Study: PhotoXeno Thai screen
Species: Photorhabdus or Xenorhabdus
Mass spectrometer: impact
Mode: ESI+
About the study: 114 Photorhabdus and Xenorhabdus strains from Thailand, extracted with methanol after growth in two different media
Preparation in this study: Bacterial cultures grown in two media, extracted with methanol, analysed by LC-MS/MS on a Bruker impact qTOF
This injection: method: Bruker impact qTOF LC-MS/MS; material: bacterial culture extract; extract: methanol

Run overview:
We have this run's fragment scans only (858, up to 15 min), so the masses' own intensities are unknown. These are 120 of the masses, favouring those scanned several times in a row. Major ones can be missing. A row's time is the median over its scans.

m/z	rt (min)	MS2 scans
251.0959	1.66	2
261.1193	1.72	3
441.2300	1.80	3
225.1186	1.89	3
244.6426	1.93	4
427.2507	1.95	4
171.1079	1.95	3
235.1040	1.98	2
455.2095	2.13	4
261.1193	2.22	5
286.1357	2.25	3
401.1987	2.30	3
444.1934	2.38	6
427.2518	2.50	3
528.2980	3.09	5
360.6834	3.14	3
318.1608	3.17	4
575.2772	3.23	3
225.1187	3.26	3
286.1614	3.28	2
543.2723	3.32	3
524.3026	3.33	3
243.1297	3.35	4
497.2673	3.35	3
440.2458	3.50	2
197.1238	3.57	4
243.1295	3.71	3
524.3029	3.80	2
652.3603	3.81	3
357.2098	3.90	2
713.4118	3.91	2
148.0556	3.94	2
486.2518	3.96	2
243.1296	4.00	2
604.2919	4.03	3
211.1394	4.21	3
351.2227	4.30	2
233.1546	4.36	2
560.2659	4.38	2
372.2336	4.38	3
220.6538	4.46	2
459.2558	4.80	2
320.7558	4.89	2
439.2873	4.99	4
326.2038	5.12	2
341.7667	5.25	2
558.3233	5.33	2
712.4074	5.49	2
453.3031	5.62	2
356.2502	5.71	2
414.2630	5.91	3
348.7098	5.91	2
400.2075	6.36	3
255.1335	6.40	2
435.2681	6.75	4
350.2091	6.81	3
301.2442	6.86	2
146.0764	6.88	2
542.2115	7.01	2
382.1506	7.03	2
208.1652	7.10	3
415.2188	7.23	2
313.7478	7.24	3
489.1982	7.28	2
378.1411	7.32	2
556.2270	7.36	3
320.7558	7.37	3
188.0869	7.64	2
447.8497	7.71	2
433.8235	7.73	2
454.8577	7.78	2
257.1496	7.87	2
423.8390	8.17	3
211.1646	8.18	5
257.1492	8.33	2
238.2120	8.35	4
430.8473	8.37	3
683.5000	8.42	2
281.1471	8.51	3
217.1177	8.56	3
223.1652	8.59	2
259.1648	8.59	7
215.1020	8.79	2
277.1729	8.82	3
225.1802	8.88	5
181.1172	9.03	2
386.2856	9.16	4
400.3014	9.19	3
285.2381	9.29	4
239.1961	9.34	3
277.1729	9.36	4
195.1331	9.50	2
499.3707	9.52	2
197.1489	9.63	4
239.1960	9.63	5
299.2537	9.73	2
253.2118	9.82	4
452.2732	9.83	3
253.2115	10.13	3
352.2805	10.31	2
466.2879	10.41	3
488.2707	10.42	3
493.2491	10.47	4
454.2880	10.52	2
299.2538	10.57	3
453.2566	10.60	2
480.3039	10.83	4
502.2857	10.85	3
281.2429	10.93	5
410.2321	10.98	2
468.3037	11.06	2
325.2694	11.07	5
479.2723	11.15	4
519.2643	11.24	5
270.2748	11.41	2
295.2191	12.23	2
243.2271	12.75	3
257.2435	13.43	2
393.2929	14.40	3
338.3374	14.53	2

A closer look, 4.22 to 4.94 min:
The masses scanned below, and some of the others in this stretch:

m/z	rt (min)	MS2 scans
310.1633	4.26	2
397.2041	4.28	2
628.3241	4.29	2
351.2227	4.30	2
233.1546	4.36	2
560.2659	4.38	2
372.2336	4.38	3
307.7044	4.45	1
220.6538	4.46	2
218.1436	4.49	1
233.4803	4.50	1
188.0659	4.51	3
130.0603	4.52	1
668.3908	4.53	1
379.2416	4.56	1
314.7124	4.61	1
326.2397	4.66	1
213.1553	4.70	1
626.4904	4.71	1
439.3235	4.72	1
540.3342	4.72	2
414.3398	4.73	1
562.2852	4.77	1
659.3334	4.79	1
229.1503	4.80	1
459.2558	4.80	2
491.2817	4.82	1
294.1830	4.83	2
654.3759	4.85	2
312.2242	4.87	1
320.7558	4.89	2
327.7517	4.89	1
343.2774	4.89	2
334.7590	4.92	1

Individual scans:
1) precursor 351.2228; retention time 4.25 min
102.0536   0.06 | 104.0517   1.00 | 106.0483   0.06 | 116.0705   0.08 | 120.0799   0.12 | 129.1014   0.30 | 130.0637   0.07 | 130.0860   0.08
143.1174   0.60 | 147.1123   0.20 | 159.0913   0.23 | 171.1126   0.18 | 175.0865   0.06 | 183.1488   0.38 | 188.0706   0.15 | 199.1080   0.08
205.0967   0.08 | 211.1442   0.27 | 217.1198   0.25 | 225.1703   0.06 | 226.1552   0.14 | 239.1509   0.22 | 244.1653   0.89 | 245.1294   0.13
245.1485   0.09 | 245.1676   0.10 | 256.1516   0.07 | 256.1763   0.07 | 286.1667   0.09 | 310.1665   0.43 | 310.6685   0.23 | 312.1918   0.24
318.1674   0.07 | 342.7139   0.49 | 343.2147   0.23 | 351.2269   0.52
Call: Small ions: 116.0705 C5H10NO2+, 106.0483 C3H8NO3+, 102.0536 C4H8NO2+.

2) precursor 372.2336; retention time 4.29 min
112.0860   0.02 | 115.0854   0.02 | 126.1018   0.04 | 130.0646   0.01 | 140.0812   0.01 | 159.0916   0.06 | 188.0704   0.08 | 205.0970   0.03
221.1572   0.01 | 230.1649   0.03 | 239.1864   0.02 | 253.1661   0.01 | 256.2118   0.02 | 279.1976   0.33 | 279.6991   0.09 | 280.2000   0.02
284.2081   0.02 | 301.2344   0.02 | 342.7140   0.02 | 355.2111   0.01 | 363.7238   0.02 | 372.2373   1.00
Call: Small ions: 115.0854 C5H11N2O+. Ranked ion formulas (unconfirmed): C15H30N7O4+, score 0.09.

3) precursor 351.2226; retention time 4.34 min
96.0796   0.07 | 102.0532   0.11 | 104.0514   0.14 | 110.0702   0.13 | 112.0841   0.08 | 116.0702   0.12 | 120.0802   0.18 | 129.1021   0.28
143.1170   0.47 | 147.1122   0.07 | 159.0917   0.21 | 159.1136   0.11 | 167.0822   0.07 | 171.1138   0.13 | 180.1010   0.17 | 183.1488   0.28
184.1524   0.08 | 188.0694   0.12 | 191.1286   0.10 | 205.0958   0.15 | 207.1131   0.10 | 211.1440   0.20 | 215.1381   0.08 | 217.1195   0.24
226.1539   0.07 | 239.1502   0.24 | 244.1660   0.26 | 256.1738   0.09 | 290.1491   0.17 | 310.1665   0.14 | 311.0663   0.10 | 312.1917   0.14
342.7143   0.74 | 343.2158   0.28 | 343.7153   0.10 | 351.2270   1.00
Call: Small ions: 116.0702 C5H10NO2+, 102.0532 C4H8NO2+.

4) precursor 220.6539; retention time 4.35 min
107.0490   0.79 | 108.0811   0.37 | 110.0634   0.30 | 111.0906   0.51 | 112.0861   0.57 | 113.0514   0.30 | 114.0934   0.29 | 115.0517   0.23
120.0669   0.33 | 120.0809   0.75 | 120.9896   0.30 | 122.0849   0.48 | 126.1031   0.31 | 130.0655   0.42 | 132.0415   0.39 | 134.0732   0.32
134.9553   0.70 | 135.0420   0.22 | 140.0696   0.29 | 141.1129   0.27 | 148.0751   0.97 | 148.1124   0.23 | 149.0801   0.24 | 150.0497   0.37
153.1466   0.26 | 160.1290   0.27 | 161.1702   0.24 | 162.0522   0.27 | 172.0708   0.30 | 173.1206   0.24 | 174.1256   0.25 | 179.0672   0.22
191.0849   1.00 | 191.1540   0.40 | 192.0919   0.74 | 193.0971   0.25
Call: No annotation.

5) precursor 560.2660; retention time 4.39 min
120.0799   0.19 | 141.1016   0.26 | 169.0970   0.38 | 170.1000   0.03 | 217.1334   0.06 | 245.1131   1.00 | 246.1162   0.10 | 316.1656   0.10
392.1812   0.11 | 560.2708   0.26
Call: [M+H]+ of C27H37N5O8; probably CC(N)C(=O)N1CCCC1C(=O)NC(Cc1ccccc1)C(=O)N1CCCC1C(=O)NC(CCC(=O)O)C(=O)O or a near isomer.

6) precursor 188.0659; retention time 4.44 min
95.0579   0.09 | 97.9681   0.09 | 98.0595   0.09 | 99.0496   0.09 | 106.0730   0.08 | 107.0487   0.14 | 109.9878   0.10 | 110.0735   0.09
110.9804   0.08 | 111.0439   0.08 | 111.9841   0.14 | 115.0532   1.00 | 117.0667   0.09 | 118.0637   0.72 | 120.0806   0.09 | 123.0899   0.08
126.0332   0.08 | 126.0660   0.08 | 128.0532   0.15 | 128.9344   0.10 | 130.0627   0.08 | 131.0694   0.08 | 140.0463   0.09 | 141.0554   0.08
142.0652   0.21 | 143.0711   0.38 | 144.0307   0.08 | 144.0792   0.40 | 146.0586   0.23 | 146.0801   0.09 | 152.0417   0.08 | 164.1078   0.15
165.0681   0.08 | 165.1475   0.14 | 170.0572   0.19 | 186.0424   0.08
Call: [M+Na]+ of C9H11NO2, probably Phenylalanine, NC(Cc1ccccc1)C(=O)O. Another ion of the same compound would help confirm this.

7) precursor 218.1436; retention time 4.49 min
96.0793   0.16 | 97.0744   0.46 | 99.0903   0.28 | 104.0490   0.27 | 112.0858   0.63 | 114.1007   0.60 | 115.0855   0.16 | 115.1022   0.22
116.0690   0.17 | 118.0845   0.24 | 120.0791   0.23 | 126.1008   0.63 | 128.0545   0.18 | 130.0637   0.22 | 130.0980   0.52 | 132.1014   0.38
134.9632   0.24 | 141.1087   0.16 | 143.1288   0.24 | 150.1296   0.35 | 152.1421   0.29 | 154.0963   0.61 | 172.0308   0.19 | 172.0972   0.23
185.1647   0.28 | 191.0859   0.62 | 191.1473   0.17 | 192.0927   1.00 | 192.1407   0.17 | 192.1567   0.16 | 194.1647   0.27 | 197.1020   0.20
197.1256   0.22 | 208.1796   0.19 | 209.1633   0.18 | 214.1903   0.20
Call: Small ions: 99.0903 C5H11N2+.

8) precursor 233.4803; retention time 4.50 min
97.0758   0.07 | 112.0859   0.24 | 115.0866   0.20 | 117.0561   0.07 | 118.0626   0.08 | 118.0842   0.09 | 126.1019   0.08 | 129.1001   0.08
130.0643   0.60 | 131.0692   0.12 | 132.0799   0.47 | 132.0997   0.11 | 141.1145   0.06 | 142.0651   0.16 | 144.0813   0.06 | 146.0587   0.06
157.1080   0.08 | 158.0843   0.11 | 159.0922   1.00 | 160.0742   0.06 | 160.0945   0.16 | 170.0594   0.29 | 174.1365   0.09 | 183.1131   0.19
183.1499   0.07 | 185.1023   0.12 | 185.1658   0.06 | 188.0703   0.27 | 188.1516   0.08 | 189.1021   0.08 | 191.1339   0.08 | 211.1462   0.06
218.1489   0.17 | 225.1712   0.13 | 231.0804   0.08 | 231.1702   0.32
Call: Not annotated.

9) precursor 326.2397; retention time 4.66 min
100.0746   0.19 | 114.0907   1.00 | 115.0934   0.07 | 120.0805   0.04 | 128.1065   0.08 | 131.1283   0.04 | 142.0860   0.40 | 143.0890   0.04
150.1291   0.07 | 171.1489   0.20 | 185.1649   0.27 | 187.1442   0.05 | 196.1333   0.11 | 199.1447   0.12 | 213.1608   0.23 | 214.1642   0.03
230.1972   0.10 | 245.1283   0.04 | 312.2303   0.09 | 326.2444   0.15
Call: Ranked ion formulas (unconfirmed): C17H32N3O3+, score 0.11.

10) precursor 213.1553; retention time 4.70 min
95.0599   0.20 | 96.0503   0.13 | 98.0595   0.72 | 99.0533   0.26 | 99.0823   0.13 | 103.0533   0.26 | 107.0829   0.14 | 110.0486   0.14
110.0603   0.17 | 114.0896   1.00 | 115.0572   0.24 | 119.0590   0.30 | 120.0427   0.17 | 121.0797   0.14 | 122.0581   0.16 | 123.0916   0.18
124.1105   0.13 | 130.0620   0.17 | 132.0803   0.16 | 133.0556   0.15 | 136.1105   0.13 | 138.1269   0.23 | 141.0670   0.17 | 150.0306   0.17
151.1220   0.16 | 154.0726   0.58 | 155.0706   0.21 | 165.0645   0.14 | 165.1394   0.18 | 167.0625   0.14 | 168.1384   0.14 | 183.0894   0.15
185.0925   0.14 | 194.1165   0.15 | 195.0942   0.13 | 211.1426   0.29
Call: No confident match or formula.

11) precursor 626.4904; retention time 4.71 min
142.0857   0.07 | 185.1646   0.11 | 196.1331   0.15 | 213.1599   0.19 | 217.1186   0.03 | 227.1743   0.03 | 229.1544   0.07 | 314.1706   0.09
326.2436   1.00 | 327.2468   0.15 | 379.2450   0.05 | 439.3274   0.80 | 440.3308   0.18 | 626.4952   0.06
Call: [M+H]+ of C32H63N7O5; a weak lead is Mevalagmapeptide B, CNC(C(=O)NC(C(=O)N(C)C(C(=O)N(C)C(C(=O)NC(C(=O)NCCCCN)C(C)C)C(C)C)C(C)C)C(C)C)C(C)C or something close to it.

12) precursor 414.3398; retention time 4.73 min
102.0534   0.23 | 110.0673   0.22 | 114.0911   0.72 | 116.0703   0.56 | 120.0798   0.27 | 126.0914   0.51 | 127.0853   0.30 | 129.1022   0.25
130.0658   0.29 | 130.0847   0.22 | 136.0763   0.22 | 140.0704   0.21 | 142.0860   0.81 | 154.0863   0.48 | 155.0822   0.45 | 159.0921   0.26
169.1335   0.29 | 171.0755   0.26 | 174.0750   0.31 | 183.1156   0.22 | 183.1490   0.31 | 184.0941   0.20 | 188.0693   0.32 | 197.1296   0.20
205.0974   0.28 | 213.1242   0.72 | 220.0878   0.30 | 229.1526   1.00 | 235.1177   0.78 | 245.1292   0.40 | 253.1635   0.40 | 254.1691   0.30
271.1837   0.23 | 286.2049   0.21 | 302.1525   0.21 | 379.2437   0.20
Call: Small ions: 116.0703 C5H10NO2+, 102.0534 C4H8NO2+.

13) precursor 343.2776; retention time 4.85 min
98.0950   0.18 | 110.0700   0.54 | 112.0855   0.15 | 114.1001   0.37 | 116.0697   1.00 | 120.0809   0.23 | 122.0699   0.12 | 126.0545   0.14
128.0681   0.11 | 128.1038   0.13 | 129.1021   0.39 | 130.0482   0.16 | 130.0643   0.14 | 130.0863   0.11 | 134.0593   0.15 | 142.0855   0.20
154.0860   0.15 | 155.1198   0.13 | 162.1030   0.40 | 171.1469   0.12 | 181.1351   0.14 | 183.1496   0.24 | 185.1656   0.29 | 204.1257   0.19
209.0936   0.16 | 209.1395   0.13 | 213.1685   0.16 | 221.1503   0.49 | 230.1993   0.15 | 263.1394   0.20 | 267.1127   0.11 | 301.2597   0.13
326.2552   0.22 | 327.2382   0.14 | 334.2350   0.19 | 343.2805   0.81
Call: Best ion formula, uncertain: C16H35N6O2+. This scan alone may not settle the call.

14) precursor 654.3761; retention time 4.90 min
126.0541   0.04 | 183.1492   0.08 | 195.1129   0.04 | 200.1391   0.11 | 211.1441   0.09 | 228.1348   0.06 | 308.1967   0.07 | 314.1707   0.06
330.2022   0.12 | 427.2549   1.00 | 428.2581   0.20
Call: [M+H]+ of C30H51N7O9; a weak lead is CCC(C)C(NC(=O)C(N)CC(N)=O)C(=O)N1CCCC1C(=O)N1CCCC1C(=O)NC(CC(C)C)C(=O)NC(C(=O)O)C(C)O or something close to it.
Structure candidates for C30H51N7O9 [M+H]+, most likely first:
- CCC(C)C(NC(=O)C(N)CC(N)=O)C(=O)N1CCCC1C(=O)N1CCCC1C(=O)NC(CC(C)C)C(=O)NC(C(=O)O)C(C)O 0.37
- CC(C)CC(NC(=O)C1CCCN1C(=O)C1CCCN1C(=O)C(CC(C)C)NC(=O)C(N)CC(N)=O)C(=O)NC(C(=O)O)C(C)O 0.06
- none of these 0.57

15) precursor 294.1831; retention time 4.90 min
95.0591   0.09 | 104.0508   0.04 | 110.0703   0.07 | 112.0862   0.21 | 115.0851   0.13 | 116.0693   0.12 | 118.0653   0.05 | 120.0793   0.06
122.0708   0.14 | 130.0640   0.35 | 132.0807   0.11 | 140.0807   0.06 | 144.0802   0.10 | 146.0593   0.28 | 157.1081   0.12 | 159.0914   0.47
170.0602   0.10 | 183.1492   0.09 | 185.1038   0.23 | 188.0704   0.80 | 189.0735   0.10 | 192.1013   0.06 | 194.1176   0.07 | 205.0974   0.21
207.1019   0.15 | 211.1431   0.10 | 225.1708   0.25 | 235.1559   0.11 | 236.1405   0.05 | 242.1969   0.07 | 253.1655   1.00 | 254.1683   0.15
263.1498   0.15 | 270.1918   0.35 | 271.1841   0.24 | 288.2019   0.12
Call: Small ions: 116.0693 C5H10NO2+, 115.0851 C5H11N2O+.

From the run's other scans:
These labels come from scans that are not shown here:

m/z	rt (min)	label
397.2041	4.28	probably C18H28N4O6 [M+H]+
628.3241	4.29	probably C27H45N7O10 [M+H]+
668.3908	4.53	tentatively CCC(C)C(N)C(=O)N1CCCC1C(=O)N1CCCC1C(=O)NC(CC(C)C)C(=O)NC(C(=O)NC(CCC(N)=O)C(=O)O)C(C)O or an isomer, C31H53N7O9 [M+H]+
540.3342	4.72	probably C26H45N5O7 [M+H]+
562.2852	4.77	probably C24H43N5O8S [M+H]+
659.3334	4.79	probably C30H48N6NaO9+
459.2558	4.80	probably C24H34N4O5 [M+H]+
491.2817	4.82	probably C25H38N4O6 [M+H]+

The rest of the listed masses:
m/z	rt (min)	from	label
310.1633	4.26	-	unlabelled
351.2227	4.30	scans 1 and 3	unlabelled
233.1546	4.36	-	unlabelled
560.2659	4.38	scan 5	likely CC(N)C(=O)N1CCCC1C(=O)NC(Cc1ccccc1)C(=O)N1CCCC1C(=O)NC(CCC(=O)O)C(=O)O or an isomer, C27H37N5O8 [M+H]+
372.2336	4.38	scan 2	unlabelled
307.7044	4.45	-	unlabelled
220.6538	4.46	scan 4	unlabelled
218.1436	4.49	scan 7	unlabelled
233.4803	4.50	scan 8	unlabelled
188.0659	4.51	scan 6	likely Phenylalanine, C9H11NO2 [M+Na]+
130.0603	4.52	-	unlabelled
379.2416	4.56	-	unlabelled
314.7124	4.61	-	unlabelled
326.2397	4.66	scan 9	unlabelled
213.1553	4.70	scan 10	unlabelled
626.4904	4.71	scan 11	tentatively Mevalagmapeptide B or an isomer, C32H63N7O5 [M+H]+
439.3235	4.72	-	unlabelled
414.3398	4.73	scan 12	unlabelled
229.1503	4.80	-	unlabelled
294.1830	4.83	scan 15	unlabelled
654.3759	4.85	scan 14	tentatively CCC(C)C(NC(=O)C(N)CC(N)=O)C(=O)N1CCCC1C(=O)N1CCCC1C(=O)NC(CC(C)C)C(=O)NC(C(=O)O)C(C)O or an isomer, C30H51N7O9 [M+H]+
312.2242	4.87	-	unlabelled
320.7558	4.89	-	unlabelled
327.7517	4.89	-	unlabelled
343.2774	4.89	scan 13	tentatively C16H35N6O2+
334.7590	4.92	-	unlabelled